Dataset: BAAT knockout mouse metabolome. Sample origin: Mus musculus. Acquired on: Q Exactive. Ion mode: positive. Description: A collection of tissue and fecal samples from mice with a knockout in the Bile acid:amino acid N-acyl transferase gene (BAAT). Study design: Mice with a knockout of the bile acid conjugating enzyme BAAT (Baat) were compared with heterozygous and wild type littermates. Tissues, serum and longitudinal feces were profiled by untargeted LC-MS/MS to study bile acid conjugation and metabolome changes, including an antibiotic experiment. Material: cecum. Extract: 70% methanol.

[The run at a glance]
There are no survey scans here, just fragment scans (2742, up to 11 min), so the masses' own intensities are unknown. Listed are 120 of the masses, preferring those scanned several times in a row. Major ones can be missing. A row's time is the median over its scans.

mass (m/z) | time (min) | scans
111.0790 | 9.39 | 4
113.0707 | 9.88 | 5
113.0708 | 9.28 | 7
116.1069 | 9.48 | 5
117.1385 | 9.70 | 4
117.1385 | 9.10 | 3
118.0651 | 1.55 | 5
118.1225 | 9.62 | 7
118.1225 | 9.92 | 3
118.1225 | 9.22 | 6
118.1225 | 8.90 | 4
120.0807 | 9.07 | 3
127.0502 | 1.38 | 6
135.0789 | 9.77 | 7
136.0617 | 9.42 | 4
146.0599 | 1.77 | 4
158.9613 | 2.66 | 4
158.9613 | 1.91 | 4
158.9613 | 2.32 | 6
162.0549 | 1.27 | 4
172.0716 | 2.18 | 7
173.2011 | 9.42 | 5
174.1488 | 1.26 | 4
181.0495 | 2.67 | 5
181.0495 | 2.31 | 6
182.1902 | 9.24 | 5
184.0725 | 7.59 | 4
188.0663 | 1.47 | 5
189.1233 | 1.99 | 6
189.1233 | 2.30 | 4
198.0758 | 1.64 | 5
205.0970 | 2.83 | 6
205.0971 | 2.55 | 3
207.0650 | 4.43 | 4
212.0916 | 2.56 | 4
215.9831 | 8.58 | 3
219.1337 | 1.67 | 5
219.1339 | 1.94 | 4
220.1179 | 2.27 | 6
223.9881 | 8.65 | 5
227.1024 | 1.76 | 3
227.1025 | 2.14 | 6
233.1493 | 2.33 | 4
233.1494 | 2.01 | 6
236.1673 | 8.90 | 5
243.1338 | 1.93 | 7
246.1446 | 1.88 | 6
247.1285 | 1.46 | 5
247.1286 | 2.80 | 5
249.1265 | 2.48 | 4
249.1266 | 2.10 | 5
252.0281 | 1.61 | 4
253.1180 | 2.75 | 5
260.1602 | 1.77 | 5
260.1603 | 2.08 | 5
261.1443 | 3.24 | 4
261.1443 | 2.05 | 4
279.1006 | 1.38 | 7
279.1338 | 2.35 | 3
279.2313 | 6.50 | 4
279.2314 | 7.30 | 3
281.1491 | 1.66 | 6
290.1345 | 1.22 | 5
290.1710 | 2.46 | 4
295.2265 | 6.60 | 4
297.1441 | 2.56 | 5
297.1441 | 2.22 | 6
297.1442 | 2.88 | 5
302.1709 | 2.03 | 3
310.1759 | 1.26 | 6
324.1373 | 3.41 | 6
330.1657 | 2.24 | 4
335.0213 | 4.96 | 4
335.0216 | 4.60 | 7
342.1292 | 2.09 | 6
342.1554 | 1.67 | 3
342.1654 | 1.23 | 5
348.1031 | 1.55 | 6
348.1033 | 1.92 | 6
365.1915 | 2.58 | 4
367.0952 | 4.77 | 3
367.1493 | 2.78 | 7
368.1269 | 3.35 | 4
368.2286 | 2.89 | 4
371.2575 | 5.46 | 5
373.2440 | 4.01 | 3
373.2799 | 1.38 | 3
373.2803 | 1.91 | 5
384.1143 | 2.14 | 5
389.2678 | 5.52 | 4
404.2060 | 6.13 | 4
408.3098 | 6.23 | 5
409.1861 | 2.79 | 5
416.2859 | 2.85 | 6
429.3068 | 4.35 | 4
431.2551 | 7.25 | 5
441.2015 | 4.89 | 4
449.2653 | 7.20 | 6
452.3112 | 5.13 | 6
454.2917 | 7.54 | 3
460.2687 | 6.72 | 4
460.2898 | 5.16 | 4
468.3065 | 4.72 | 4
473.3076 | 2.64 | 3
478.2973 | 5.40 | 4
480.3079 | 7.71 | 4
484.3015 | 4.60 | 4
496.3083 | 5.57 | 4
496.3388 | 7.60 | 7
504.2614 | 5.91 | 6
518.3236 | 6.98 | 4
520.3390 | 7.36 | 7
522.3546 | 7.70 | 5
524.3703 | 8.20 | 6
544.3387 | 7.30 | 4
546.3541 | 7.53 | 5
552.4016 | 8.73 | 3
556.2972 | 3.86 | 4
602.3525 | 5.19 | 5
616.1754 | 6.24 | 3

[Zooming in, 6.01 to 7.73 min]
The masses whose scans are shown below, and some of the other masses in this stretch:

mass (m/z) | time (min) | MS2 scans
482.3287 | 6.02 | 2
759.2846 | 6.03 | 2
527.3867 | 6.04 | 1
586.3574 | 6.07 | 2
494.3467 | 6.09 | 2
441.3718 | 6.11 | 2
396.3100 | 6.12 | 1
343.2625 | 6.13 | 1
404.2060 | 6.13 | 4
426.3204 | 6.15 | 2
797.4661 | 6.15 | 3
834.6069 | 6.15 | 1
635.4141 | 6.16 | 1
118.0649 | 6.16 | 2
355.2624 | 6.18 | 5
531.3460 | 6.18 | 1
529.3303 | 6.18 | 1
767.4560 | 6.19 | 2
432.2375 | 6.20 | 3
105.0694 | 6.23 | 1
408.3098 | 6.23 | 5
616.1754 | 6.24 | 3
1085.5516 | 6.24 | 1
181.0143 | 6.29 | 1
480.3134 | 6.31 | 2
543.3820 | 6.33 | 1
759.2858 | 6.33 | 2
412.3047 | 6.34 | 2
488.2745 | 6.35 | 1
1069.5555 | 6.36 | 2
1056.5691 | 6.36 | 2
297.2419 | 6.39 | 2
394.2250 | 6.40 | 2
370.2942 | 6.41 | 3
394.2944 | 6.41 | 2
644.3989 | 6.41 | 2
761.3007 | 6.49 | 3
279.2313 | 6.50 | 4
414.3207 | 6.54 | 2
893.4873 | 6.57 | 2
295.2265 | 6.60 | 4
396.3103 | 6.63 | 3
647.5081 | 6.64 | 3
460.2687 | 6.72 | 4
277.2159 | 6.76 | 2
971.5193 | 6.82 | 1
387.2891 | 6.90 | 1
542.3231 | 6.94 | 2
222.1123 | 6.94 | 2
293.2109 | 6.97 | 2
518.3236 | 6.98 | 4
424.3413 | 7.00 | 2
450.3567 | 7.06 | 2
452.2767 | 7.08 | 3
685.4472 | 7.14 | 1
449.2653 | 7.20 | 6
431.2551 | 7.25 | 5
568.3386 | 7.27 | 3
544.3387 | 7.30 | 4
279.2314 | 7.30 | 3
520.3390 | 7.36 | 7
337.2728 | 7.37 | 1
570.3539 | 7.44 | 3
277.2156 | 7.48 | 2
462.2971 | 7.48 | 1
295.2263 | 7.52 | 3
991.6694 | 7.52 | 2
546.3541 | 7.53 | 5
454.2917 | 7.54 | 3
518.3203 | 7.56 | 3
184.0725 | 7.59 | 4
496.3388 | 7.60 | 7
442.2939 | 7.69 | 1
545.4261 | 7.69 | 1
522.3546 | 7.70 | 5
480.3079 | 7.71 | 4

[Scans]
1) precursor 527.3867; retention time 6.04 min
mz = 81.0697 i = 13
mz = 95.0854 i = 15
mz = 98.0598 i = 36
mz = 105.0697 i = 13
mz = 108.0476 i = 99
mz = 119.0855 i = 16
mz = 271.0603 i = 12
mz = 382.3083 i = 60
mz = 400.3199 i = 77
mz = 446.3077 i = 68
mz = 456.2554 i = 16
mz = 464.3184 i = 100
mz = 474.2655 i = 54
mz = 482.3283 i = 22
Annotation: Best ion formula, uncertain: C29H55N2O4S+. Class: Steroids and steroid derivatives. This scan alone may not settle the call.
Annotated peaks: 482.3283 C27H48NO4S+ loss of C2H7N | 464.3184 C27H46NO3S+ | 446.3077 C27H44NO2S+ | 400.3199 C26H42NO2+ | 119.0855 C9H11+ | 108.0476 C3H10NOS+ | 105.0697 C8H9+ | 98.0598 C5H8NO+ | 95.0854 C7H11+ | 81.0697 C6H9+

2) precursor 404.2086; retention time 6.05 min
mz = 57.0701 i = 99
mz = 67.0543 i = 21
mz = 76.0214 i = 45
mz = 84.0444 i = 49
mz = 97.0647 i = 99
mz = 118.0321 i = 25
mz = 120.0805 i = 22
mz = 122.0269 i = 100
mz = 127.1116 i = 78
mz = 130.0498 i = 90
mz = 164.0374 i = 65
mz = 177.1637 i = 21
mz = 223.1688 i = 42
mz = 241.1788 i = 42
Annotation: C19H34NO6S+; most likely C19H33NO6S as [M+H]+. No structure assigned.
Annotated peaks: 241.1788 C14H25O3+ loss of C5H9NO3S | 223.1688 C14H23O2+ loss of C5H11NO4S | 177.1637 C13H21+ | 164.0374 C5H10NO3S+ | 130.0498 C5H8NO3+ | 127.1116 C8H15O+ | 122.0269 C3H8NO2S+ | 120.0805 C8H10N+ | 118.0321 C4H8NOS+ | 97.0647 C6H9O+ | 84.0444 C4H6NO+ | 76.0214 C2H6NS+ | 67.0543 C5H7+ | 57.0701 C4H9+

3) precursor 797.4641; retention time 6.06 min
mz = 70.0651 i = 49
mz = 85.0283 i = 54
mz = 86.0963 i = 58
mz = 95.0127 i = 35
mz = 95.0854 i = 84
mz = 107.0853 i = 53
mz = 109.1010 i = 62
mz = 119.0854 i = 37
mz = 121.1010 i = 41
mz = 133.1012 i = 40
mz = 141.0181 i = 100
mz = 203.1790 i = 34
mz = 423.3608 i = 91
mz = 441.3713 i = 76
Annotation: Low-mass fragments fit 141.0181 C6H5O4+, 133.1012 C10H13+, 121.1010 C9H13+, 119.0854 C9H11+, 109.1010 C8H13+, 107.0853 C8H11+, 95.0854 C7H11+, 95.0127 C5H3O2+, 86.0963 C5H12N+, 85.0283 C4H5O2+, 70.0651 C4H8N+. No formula scored well. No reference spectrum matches.

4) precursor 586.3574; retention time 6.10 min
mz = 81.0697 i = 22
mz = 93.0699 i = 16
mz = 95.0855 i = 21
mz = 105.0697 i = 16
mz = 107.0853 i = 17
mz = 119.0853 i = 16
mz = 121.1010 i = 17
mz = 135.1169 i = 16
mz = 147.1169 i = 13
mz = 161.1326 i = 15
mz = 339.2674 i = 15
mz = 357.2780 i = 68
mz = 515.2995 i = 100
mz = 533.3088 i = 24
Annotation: Tentatively chenodeoxycholoyl-24-O-(beta-glucuronate), CC(CCC(=O)OC1OC(C(=O)O)C(O)C(O)C1O)C1CCC2C3C(O)CC4CC(O)CCC4(C)C3CCC12C or a related isomer (C30H48O10, [M+NH4]+).
Annotated peaks: 533.3088 C30H45O8+ loss of 2 H2O + NH3 | 515.2995 C30H43O7+ | 357.2780 C24H37O2+ | 161.1326 C12H17+ | 147.1169 C11H15+ | 135.1169 C10H15+ | 121.1010 C9H13+ | 119.0853 C9H11+ | 107.0853 C8H11+ | 105.0697 C8H9+ | 95.0855 C7H11+ | 93.0699 C7H9+ | 81.0697 C6H9+
Candidates for C30H48O10 [M+NH4]+, with the chance of each: chenodeoxycholoyl-24-O-(beta-glucuronate), CC(CCC(=O)OC1OC(C(=O)O)C(O)C(O)C1O)C1CCC2C3C(O)CC4CC(O)CCC4(C)C3CCC12C 0.22 | hyodeoxycholate 6-O-(beta-glucuronate), CC(CCC(=O)O)C1CCC2C3CC(OC4OC(C(=O)O)C(O)C(O)C4O)C4CC(O)CCC4(C)C3CCC12C 0.13 | hyodeoxycholoyl-24-O-(beta-glucuronate), CC(CCC(=O)OC1OC(C(=O)O)C(O)C(O)C1O)C1CCC2C3CC(O)C4CC(O)CCC4(C)C3CCC12C 0.08 | deoxycholoyl-24-O-(beta-glucuronate), CC(CCC(=O)OC1OC(C(=O)O)C(O)C(O)C1O)C1CCC2C3CCC4CC(O)CCC4(C)C3CC(O)C12C 0.08 | CC(CCC(=O)O)C1CCC2C3C(O)CC4CC(OC5OC(C(=O)O)C(O)C(O)C5O)CCC4(C)C3CCC12C 0.06 | not listed 0.43

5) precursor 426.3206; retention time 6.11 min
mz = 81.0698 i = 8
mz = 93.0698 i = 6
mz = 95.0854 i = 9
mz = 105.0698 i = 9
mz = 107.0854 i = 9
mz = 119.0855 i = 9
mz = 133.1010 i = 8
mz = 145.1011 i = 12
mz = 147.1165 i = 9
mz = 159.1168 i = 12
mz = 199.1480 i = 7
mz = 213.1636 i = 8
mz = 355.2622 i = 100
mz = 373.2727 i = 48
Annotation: Level 2: cholic acid | C24H40O5 | [M+NH4]+ | CC(CCC(=O)O)C1CCC2C3C(O)CC4CC(O)CCC4(C)C3CC(O)C12C.
Annotated peaks: 373.2727 C24H37O3+ loss of 2 H2O + NH3 | 355.2622 C24H35O2+ | 213.1636 C16H21+ | 199.1480 C15H19+ | 159.1168 C12H15+ | 147.1165 C11H15+ | 145.1011 C11H13+ | 133.1010 C10H13+ | 119.0855 C9H11+ | 107.0854 C8H11+ | 105.0698 C8H9+ | 95.0854 C7H11+ | 93.0698 C7H9+ | 81.0698 C6H9+

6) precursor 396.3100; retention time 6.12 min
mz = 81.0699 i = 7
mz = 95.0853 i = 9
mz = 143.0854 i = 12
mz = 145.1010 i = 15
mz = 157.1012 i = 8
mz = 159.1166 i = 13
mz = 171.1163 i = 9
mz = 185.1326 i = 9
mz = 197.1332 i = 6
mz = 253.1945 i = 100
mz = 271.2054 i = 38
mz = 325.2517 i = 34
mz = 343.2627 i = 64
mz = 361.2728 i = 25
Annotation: C23H42NO4+; most likely C23H38O4 as [M+NH4]+. No structure assigned. Class: Steroids and steroid derivatives.
Annotated peaks: 361.2728 C23H37O3+ loss of H2O + NH3 | 343.2627 C23H35O2+ loss of 2 H2O + NH3 | 325.2517 C23H33O+ | 197.1332 C15H17+ | 185.1326 C14H17+ | 171.1163 C13H15+ | 159.1166 C12H15+ | 157.1012 C12H13+ | 145.1010 C11H13+ | 143.0854 C11H11+ | 95.0853 C7H11+ | 81.0699 C6H9+

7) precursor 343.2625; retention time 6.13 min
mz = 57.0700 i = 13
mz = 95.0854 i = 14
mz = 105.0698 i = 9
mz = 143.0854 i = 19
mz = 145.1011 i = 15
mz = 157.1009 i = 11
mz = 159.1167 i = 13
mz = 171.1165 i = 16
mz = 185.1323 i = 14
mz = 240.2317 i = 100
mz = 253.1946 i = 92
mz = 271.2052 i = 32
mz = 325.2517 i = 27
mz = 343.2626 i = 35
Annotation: Comes out with scan 6, and the two masses fit one molecule, C23H38O4, as [M+NH4]+ there and [M+H-2H2O]+ here. That would make the ion C23H35O2+.
Annotated peaks: 343.2626 precursor | 325.2517 C23H33O+ loss of H2O | 271.2052 C19H27O+ loss of C4H8O | 253.1946 C19H25+ loss of C4H10O2 | 185.1323 C14H17+ loss of C9H18O2 | 171.1165 C13H15+ loss of C10H20O2 | 159.1167 C12H15+ loss of C11H20O2 | 157.1009 C12H13+ loss of C11H22O2 | 145.1011 C11H13+ loss of C12H22O2 | 143.0854 C11H11+ | 105.0698 C8H9+ | 95.0854 C7H11+ | 57.0700 C4H9+
Candidates for C23H38O4 [M+H-2H2O]+, with the chance of each: CC(=O)C(C)C1CCC2C3C(O)CC4CC(O)CCC4(C)C3CC(O)C12C (in silico) 0.15 | CC(C1CO1)C1CCC2C3C(O)CC4CC(O)CCC4(C)C3CC(O)C12C (in silico) 0.06 | not listed 0.79

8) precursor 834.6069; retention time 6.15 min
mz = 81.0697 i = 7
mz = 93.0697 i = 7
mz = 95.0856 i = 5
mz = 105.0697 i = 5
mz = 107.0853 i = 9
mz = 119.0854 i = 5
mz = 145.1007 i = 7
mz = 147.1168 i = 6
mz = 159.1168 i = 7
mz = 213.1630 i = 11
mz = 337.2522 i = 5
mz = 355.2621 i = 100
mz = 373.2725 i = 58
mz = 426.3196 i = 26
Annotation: Comes out with scan 5, and the two masses fit one molecule, C24H40O5, as [M+NH4]+ there and [2M+NH4]+ here. Tentatively cholic acid, CC(CCC(=O)O)C1CCC2C3C(O)CC4CC(O)CCC4(C)C3CC(O)C12C (C24H40O5, [2M+NH4]+). Class: Steroids and steroid derivatives. This ion alone may not settle the call.
Annotated peaks: 426.3196 C24H44NO5+ | 373.2725 C24H37O3+ | 355.2621 C24H35O2+ | 337.2522 C24H33O+ | 213.1630 C16H21+ | 159.1168 C12H15+ | 147.1168 C11H15+ | 145.1007 C11H13+ | 119.0854 C9H11+ | 107.0853 C8H11+ | 105.0697 C8H9+ | 95.0856 C7H11+ | 93.0697 C7H9+ | 81.0697 C6H9+

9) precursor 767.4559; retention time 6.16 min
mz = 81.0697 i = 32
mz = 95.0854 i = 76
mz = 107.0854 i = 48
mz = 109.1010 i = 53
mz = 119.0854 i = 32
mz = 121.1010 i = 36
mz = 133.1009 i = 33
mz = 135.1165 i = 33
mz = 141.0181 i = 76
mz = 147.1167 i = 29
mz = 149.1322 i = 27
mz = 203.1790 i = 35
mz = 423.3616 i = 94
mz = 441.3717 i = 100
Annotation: [M+H]+ of C41H66O13; probably Soyasaponin IV, CC1(C)CC(O)C2(C)CCC3(C)C(=CCC4C5(C)CCC(OC6OC(C(=O)O)C(O)C(O)C6OC6OCC(O)C(O)C6O)C(C)(CO)C5CCC43C)C2C1 or a near isomer.
Annotated peaks: 441.3717 C30H49O2+ | 423.3616 C30H47O+ | 203.1790 C15H23+ | 149.1322 C11H17+ | 147.1167 C11H15+ | 141.0181 C6H5O4+ | 135.1165 C10H15+ | 133.1009 C10H13+ | 121.1010 C9H13+ | 119.0854 C9H11+ | 109.1010 C8H13+ | 107.0854 C8H11+ | 95.0854 C7H11+ | 81.0697 C6H9+
Candidates for C41H66O13 [M+H]+, with the chance of each: Soyasaponin IV, CC1(C)CC(O)C2(C)CCC3(C)C(=CCC4C5(C)CCC(OC6OC(C(=O)O)C(O)C(O)C6OC6OCC(O)C(O)C6O)C(C)(CO)C5CCC43C)C2C1 0.18 | not listed 0.82

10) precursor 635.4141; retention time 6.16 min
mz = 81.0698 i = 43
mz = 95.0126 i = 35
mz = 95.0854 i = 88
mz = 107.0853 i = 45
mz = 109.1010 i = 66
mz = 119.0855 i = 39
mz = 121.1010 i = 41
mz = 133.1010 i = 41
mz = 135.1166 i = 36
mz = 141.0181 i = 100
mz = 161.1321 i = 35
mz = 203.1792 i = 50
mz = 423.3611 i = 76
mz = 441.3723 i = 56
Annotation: C36H59O9+; most likely C36H58O9 as [M+H]+. No structure assigned.
Annotated peaks: 441.3723 C30H49O2+ loss of C6H10O7 | 423.3611 C30H47O+ | 203.1792 C15H23+ | 161.1321 C12H17+ | 141.0181 C6H5O4+ | 135.1166 C10H15+ | 133.1010 C10H13+ | 121.1010 C9H13+ | 119.0855 C9H11+ | 109.1010 C8H13+ | 107.0853 C8H11+ | 95.0854 C7H11+ | 95.0126 C5H3O2+ | 81.0698 C6H9+
Candidates for C36H58O9 [M+H]+, with the chance of each: soyasapogenol B 3-O-beta-glucuronide, CC1(C)CC(O)C2(C)CCC3(C)C(=CCC4C5(C)CCC(OC6OC(C(=O)O)C(O)C(O)C6O)C(C)(CO)C5CCC43C)C2C1 0.17 | not listed 0.83

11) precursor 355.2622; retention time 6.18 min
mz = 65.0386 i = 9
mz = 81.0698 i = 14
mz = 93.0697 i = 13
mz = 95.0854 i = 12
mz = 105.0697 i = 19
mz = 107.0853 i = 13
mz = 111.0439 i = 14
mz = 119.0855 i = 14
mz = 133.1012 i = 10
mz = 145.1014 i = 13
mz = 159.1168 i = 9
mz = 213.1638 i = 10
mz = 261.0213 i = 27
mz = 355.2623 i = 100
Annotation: Ion formula C24H35O2+; adduct and structure open. Possibly formed in the source.
Annotated peaks: 355.2623 precursor | 213.1638 C16H21+ loss of C8H14O2 | 159.1168 C12H15+ loss of C12H20O2 | 145.1014 C11H13+ | 133.1012 C10H13+ | 119.0855 C9H11+ | 111.0439 C6H7O2+ | 107.0853 C8H11+ | 105.0697 C8H9+ | 95.0854 C7H11+ | 93.0697 C7H9+ | 81.0698 C6H9+ | 65.0386 C5H5+

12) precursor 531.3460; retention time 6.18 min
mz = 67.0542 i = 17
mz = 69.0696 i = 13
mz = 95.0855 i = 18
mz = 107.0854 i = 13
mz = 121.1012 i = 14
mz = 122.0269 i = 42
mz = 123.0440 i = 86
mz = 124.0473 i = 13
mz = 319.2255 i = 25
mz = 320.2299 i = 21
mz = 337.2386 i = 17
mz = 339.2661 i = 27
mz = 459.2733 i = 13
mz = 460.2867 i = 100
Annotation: Low-mass fragments fit 123.0440 C7H7O2+, 121.1012 C9H13+, 107.0854 C8H11+, 95.0855 C7H11+, 69.0696 C5H9+, 67.0542 C5H7+. No formula scored well. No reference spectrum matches.

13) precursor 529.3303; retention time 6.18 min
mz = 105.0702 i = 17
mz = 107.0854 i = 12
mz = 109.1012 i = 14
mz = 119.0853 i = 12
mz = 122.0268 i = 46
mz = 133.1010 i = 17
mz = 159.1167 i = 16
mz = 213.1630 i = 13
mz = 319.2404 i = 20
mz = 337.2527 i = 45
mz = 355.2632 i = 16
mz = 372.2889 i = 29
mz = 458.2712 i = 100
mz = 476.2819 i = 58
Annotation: [M+NH4]+ of C27H45NO6S; probably Cys-CA, CC(CCC(=O)NC(CS)C(=O)O)C1CCC2C3C(O)CC4CC(O)CCC4(C)C3CC(O)C12C or a near isomer.
Annotated peaks: 476.2819 C27H42NO4S+ loss of 2 H2O + NH3 | 458.2712 C27H40NO3S+ | 372.2889 C24H38NO2+ | 355.2632 C24H35O2+ | 319.2404 C16H35N2O2S+ | 213.1630 C16H21+ | 159.1167 C12H15+ | 133.1010 C10H13+ | 122.0268 C3H8NO2S+ | 119.0853 C9H11+ | 109.1012 C8H13+ | 107.0854 C8H11+ | 105.0702 C8H9+
Candidates for C27H45NO6S [M+NH4]+, with the chance of each: Cys-CA, CC(CCC(=O)NC(CS)C(=O)O)C1CCC2C3C(O)CC4CC(O)CCC4(C)C3CC(O)C12C 0.26 | Cys-aMCA, CC(CCC(=O)NC(CS)C(=O)O)C1CCC2C3C(O)C(O)C4CC(O)CCC4(C)C3CCC12C (in silico) 0.03 | not listed 0.71

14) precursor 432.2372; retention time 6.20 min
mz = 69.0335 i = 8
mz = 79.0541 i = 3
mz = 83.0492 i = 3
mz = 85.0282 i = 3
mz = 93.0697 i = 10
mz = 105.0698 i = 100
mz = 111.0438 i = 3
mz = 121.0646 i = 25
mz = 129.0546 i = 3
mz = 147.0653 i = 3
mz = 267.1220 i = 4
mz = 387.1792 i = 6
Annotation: Best ion formula, uncertain: C24H34NO6+.
Annotated peaks: 387.1792 C22H27O6+ loss of C2H7N | 267.1220 C14H19O5+ loss of C10H15NO | 121.0646 C8H9O+ | 105.0698 C8H9+ | 93.0697 C7H9+ | 69.0335 C4H5O+

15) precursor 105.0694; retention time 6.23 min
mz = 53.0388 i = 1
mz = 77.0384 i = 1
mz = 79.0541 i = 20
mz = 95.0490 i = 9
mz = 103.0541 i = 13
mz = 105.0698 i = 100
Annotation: Ion formula C8H9+; adduct and structure open. Possibly formed in the source.

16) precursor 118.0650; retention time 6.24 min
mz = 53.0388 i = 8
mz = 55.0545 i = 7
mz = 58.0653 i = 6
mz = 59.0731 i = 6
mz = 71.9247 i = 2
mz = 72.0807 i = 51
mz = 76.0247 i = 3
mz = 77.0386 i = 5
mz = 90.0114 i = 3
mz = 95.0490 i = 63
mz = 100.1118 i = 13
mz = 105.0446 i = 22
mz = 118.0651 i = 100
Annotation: Ion formula C8H8N+; adduct and structure open.

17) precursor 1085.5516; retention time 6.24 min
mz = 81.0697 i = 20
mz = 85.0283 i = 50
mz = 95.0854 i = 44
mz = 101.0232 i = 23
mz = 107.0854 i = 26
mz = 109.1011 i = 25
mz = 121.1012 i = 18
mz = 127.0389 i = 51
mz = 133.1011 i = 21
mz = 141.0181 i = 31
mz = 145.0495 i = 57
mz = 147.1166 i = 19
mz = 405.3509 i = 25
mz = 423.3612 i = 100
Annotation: C54H85O22+; most likely C54H84O22 as [M+H]+. No structure assigned.
Annotated peaks: 423.3612 C30H47O+ | 405.3509 C30H45+ | 147.1166 C11H15+ | 145.0495 C6H9O4+ | 141.0181 C6H5O4+ | 133.1011 C10H13+ | 127.0389 C6H7O3+ | 121.1012 C9H13+ | 109.1011 C8H13+ | 107.0854 C8H11+ | 101.0232 C4H5O3+ | 95.0854 C7H11+ | 85.0283 C4H5O2+ | 81.0697 C6H9+
Candidates for C54H84O22 [M+H]+, with the chance of each: CC1=C(O)C(=O)CC(OC2CC(C)(C)CC3C4=CCC5C6(C)CCC(OC7OC(C(=O)O)C(O)C(O)C7OC7OC(CO)C(O)C(O)C7OC7OC(CO)C(O)C(O)C7O)C(C)(CO)C6CCC5(C)C4(C)CCC23C)O1 0.23 | CC1=C(O)C(=O)CC(OC23CCC(C)(C)CC2C2=CCC4C5(C)CCC(OC6OC(C(=O)O)C(O)C(O)C6OC6OC(CO)C(O)C(O)C6OC6OC(CO)C(O)C(O)C6O)C(C)(CO)C5CCC4(C)C2(C)CC3C)O1 0.03 | not listed 0.74

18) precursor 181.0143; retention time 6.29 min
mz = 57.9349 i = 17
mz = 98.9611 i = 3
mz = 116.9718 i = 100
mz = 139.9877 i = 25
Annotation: Likely inorganic or metal-containing ion.

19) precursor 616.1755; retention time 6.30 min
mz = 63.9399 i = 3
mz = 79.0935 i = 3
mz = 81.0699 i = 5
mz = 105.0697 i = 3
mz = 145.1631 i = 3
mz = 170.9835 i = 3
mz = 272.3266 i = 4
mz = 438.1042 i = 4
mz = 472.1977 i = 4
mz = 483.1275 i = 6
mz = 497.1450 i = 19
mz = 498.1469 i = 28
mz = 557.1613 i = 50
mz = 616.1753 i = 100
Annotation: Low-mass fragments fit 105.0697 C8H9+, 81.0699 C6H9+. Tentative formulas, best first: C28H30N3O13+ 0.14. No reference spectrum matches.

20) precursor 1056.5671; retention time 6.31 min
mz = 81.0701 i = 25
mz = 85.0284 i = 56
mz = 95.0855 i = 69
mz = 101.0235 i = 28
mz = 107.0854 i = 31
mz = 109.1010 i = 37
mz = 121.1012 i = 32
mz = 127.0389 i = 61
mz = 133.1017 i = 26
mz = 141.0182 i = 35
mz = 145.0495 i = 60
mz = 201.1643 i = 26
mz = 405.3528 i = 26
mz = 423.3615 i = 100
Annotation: C53H86NO20+; most likely C53H82O20 as [M+NH4]+. No structure assigned.
Annotated peaks: 423.3615 C30H47O+ | 201.1643 C15H21+ | 145.0495 C6H9O4+ | 141.0182 C6H5O4+ | 133.1017 C10H13+ | 127.0389 C6H7O3+ | 121.1012 C9H13+ | 109.1010 C8H13+ | 107.0854 C8H11+ | 101.0235 C4H5O3+ | 95.0855 C7H11+ | 85.0284 C4H5O2+ | 81.0701 C6H9+
Candidates for C53H82O20 [M+NH4]+, with the chance of each: 3-Rha(1-2)Ara(1-2)GluA-22-DDMP Soyasaponenol B (NMR), CC1=C(O)C(=O)CC(OC2CC(C)(C)CC3C4=CCC5C6(C)CCC(OC7OC(C(=O)O)C(O)C(O)C7OC7OCC(O)C(O)C7OC7OC(C)C(O)C(O)C7O)C(C)(CO)C6CCC5(C)C4(C)CCC23C)O1 0.17 | not listed 0.83

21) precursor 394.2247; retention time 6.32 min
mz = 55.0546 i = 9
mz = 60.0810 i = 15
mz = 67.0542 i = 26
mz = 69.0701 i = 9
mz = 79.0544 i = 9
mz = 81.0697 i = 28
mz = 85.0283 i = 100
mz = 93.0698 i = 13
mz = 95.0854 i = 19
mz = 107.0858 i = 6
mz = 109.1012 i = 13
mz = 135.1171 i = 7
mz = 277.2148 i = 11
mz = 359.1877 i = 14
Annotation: C18H36NO6S+; most likely C18H32O6S as [M+NH4]+. No structure assigned. This scan alone may not settle the call.
Annotated peaks: 359.1877 C18H31O5S+ loss of H2O + NH3 | 135.1171 C10H15+ | 109.1012 C8H13+ | 107.0858 C8H11+ | 95.0854 C7H11+ | 93.0698 C7H9+ | 85.0283 C4H5O2+ | 81.0697 C6H9+ | 79.0544 C6H7+ | 69.0701 C5H9+ | 67.0542 C5H7+ | 55.0546 C4H7+

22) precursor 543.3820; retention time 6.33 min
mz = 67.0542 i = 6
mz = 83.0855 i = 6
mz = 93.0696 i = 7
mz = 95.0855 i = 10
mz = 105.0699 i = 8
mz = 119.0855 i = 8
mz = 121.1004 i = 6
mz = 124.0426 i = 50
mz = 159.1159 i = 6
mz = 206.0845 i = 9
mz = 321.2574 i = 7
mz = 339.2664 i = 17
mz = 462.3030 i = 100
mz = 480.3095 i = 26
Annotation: Low-mass fragments fit 119.0855 C9H11+, 105.0699 C8H9+, 95.0855 C7H11+, 93.0696 C7H9+, 83.0855 C6H11+, 67.0542 C5H7+. No formula scored well. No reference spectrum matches.

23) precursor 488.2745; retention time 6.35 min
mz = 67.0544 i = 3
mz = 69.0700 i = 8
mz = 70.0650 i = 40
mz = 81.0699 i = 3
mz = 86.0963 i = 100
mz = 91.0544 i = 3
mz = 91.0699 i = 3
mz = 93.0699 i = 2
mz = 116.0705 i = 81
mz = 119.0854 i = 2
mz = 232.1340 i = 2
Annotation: Best ion formula, uncertain: C26H38N3O6+.
Annotated peaks: 116.0705 C5H10NO2+ | 86.0963 C5H12N+ | 70.0650 C4H8N+ | 69.0700 C5H9+

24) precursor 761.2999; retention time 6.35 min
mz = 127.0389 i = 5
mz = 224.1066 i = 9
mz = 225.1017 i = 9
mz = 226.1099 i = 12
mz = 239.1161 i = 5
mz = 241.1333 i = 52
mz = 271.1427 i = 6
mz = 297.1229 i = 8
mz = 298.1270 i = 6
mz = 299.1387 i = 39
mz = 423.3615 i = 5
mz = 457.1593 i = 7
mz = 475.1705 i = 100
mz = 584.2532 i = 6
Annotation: Best ion formula, uncertain: C39H45N4O12+. This scan alone may not settle the call.
Annotated peaks: 584.2532 C37H34N3O4+ | 475.1705 C23H27N2O9+ | 457.1593 C23H25N2O8+ | 299.1387 C17H19N2O3+ | 297.1229 C17H17N2O3+ | 241.1333 C15H17N2O+ | 226.1099 C14H14N2O+• | 225.1017 C14H13N2O+ | 224.1066 C15H14NO+ | 127.0389 C6H7O3+
Candidates for C39H44N4O12 [M+H]+, with the chance of each: Bilirubin glucuronide, C=CC1=C(C)C(=Cc2[nH]c(Cc3[nH]c(C=C4NC(=O)C(C)=C4C=C)c(C)c3CCC(=O)O)c(CCC(=O)OC3OC(C(=O)O)C(O)C(O)C3O)c2C)NC1=O 0.17 | mono(glucosyluronic acid)bilirubin, C=CC1=C(C)C(=Cc2[nH]c(Cc3[nH]c(C=C4NC(=O)C(C)=C4C=C)c(C)c3CCC(=O)OC3OC(C(=O)O)C(O)C(O)C3O)c(CCC(=O)O)c2C)NC1=O 0.15 | C=CC1=C(C)C(=Cc2[nH]c(Cc3[nH]c(C=C4NC(=O)C(C)=C4C=C)c(C)c3CCC(=O)OC3C(O)C(O)OC(C(=O)O)C3O)c(CCC(=O)O)c2C)NC1=O 0.04 | C=CC1=C(C)C(=Cc2[nH]c(Cc3[nH]c(C=C4NC(=O)C(C)=C4C=C)c(C)c3CCC(=O)O)c(CCC(=O)OC3C(O)C(O)OC(C(=O)O)C3O)c2C)NC1=O 0.04 | C=CC1=C(C)C(=Cc2[nH]c(Cc3[nH]c(C=C4NC(=O)C(C)=C4C=C)c(C)c3CCC(=O)O)c(CCC(=O)OC3C(O)OC(C(=O)O)C(O)C3O)c2C)NC1=O 0.03 | not listed 0.57

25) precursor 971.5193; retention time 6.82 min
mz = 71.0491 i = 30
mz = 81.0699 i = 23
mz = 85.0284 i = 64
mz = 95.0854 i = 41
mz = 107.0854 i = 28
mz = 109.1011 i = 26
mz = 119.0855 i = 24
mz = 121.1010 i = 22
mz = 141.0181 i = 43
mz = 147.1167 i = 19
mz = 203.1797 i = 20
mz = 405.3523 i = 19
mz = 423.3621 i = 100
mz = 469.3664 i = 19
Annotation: C49H79O19+; most likely C49H78O19 as [M+H]+. No structure assigned.
Annotated peaks: 469.3664 C31H49O3+ | 423.3621 C30H47O+ | 405.3523 C30H45+ | 203.1797 C15H23+ | 147.1167 C11H15+ | 141.0181 C6H5O4+ | 121.1010 C9H13+ | 119.0855 C9H11+ | 109.1011 C8H13+ | 107.0854 C8H11+ | 95.0854 C7H11+ | 85.0284 C4H5O2+ | 81.0699 C6H9+ | 71.0491 C4H7O+

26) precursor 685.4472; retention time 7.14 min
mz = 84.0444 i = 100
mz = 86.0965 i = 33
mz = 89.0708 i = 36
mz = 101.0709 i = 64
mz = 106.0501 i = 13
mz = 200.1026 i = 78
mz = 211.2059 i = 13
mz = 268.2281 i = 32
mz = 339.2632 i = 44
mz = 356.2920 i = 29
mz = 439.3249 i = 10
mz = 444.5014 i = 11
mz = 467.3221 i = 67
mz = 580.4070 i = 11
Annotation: Low-mass fragments fit 106.0501 C3H8NO3+, 101.0709 C4H9N2O+, 89.0708 C3H9N2O+, 86.0965 C5H12N+, 84.0444 C4H6NO+. No formula scored well. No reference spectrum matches.

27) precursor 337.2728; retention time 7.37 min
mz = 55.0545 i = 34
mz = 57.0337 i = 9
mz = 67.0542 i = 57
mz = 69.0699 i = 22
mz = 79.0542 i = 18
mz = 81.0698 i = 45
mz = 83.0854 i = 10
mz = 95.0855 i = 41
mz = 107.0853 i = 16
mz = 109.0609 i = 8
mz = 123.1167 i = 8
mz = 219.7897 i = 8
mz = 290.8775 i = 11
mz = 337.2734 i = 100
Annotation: Probably MG 18:2, C21H38O4, as [M+H-H2O]+.
Annotated peaks: 337.2734 precursor | 123.1167 C9H15+ | 107.0853 C8H11+ | 95.0855 C7H11+ | 83.0854 C6H11+ | 81.0698 C6H9+ | 79.0542 C6H7+ | 69.0699 C5H9+ | 67.0542 C5H7+ | 57.0337 C3H5O+ | 55.0545 C4H7+

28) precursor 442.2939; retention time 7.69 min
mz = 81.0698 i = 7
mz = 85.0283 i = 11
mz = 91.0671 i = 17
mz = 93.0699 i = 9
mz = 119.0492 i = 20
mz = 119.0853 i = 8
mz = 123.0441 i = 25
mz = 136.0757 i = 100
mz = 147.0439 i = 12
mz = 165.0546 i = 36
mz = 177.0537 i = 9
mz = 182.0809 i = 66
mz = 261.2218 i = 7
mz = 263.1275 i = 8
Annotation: A weak lead: FA 18:3 amide of tyrosine, C27H39NO4, [M+H]+.
Annotated peaks: 263.1275 C15H19O4+ loss of C12H21N | 261.2218 C18H29O+ loss of C9H11NO3 | 182.0809 C9H12NO3+ | 177.0537 C10H9O3+ | 165.0546 C9H9O3+ | 147.0439 C9H7O2+ | 136.0757 C8H10NO+ | 123.0441 C7H7O2+ | 119.0853 C9H11+ | 119.0492 C8H7O+ | 93.0699 C7H9+ | 85.0283 C4H5O2+ | 81.0698 C6H9+

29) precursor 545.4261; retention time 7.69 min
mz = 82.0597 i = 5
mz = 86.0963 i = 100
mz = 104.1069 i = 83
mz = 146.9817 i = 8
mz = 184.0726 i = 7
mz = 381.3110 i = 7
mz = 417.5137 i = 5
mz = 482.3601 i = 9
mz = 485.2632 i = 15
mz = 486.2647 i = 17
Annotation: Low-mass fragments fit 104.1069 C5H14NO+, 86.0963 C5H12N+. No formula scored well. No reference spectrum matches.

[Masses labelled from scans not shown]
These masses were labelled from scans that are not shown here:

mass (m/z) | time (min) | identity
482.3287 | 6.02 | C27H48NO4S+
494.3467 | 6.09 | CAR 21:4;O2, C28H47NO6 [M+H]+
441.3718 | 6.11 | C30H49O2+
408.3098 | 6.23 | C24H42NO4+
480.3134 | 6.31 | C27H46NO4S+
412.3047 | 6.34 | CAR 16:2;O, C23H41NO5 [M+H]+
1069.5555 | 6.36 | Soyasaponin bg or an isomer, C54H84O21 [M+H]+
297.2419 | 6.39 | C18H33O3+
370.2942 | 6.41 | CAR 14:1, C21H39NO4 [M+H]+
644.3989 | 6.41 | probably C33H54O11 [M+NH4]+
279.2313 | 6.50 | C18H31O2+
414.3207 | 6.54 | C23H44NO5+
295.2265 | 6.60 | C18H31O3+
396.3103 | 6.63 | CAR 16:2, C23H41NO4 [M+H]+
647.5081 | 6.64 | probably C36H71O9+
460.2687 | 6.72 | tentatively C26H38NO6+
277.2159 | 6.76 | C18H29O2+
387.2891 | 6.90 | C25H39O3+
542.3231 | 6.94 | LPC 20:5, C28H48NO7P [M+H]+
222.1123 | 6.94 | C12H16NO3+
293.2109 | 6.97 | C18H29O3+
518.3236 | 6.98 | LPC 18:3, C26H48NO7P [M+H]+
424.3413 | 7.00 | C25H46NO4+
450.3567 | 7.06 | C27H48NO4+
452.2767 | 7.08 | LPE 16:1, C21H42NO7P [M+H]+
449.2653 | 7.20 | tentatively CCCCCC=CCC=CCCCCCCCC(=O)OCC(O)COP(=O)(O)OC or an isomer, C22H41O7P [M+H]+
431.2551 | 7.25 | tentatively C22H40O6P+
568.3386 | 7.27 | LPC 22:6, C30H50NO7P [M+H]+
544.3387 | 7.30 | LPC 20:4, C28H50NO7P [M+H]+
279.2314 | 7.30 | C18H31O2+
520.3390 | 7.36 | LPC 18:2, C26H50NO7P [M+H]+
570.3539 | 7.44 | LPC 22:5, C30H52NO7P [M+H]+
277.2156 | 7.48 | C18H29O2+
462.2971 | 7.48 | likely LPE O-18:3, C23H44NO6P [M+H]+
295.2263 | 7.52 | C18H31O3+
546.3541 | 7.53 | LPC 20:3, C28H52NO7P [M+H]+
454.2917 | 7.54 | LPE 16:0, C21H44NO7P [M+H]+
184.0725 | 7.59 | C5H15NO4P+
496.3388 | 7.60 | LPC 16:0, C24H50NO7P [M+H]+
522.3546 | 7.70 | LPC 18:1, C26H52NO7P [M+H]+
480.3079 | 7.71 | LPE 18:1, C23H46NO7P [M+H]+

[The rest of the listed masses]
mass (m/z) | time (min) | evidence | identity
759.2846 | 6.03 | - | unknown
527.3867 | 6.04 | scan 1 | tentatively C29H55N2O4S+
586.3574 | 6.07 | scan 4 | tentatively chenodeoxycholoyl-24-O-(beta-glucuronate) or an isomer, C30H48O10 [M+NH4]+
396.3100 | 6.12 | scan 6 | probably C23H38O4 [M+NH4]+
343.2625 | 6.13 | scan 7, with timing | probably [M+H-2H2O]+ of the molecule that gives 396.3100 (C23H38O4)
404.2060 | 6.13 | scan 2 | probably C19H33NO6S [M+H]+
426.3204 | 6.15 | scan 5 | putatively cholic acid, C24H40O5 [M+NH4]+
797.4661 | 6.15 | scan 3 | unknown
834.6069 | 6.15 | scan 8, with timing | probably [2M+NH4]+ of the molecule that gives 426.3204 (putatively cholic acid)
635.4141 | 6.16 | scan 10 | probably C36H58O9 [M+H]+
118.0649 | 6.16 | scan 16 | probably C8H8N+
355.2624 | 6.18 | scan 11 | C24H35O2+
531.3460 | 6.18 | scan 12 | unknown
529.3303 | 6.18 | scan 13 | likely Cys-CA or an isomer, C27H45NO6S [M+NH4]+
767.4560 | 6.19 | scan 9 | likely Soyasaponin IV or an isomer, C41H66O13 [M+H]+
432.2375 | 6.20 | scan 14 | tentatively C24H34NO6+
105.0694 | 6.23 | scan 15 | probably C8H9+
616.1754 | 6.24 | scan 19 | unknown
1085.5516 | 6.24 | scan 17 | probably C54H84O22 [M+H]+
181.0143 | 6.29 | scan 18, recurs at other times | probably an inorganic or metal-containing ion (perhaps background, or a peak's tail)
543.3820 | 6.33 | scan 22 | unknown
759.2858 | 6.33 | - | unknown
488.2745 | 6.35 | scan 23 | tentatively C26H38N3O6+
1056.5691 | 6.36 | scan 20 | probably C53H82O20 [M+NH4]+
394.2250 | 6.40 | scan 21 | probably C18H32O6S [M+NH4]+
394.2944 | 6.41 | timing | probably [M+H-H2O]+ of the molecule that gives 412.3047 (CAR 16:2;O)
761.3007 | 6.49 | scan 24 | tentatively C39H45N4O12+
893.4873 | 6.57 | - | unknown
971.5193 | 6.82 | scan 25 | probably C49H78O19 [M+H]+
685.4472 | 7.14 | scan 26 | unknown
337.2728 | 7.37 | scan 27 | likely MG 18:2, C21H38O4 [M+H-H2O]+
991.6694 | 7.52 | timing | probably [2M+H]+ of the molecule that gives 496.3388 (LPC 16:0)
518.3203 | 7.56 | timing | probably [M+Na]+ of the molecule that gives 496.3388 (LPC 16:0)
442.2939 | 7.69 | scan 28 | tentatively FA 18:3 amide of tyrosine, C27H39NO4 [M+H]+
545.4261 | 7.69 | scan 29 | unknown

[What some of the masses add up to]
- At 6.12 min, 2 masses probably come from one molecule, C23H38O4: 396.3100 [M+NH4]+ and 343.2625 [M+H-2H2O]+.
- At 6.15 min, 2 masses probably come from one molecule, putatively cholic acid (C24H40O5): 426.3204 [M+NH4]+ and 834.6069 [2M+NH4]+.
- At 6.34 min, 2 masses probably come from one molecule, CAR 16:2;O (C23H41NO5): 412.3047 [M+H]+ and 394.2944 [M+H-H2O]+.
- At 7.60 min, 3 masses probably come from one molecule, LPC 16:0 (C24H50NO7P): 496.3388 [M+H]+, 518.3203 [M+Na]+ and 991.6694 [2M+H]+.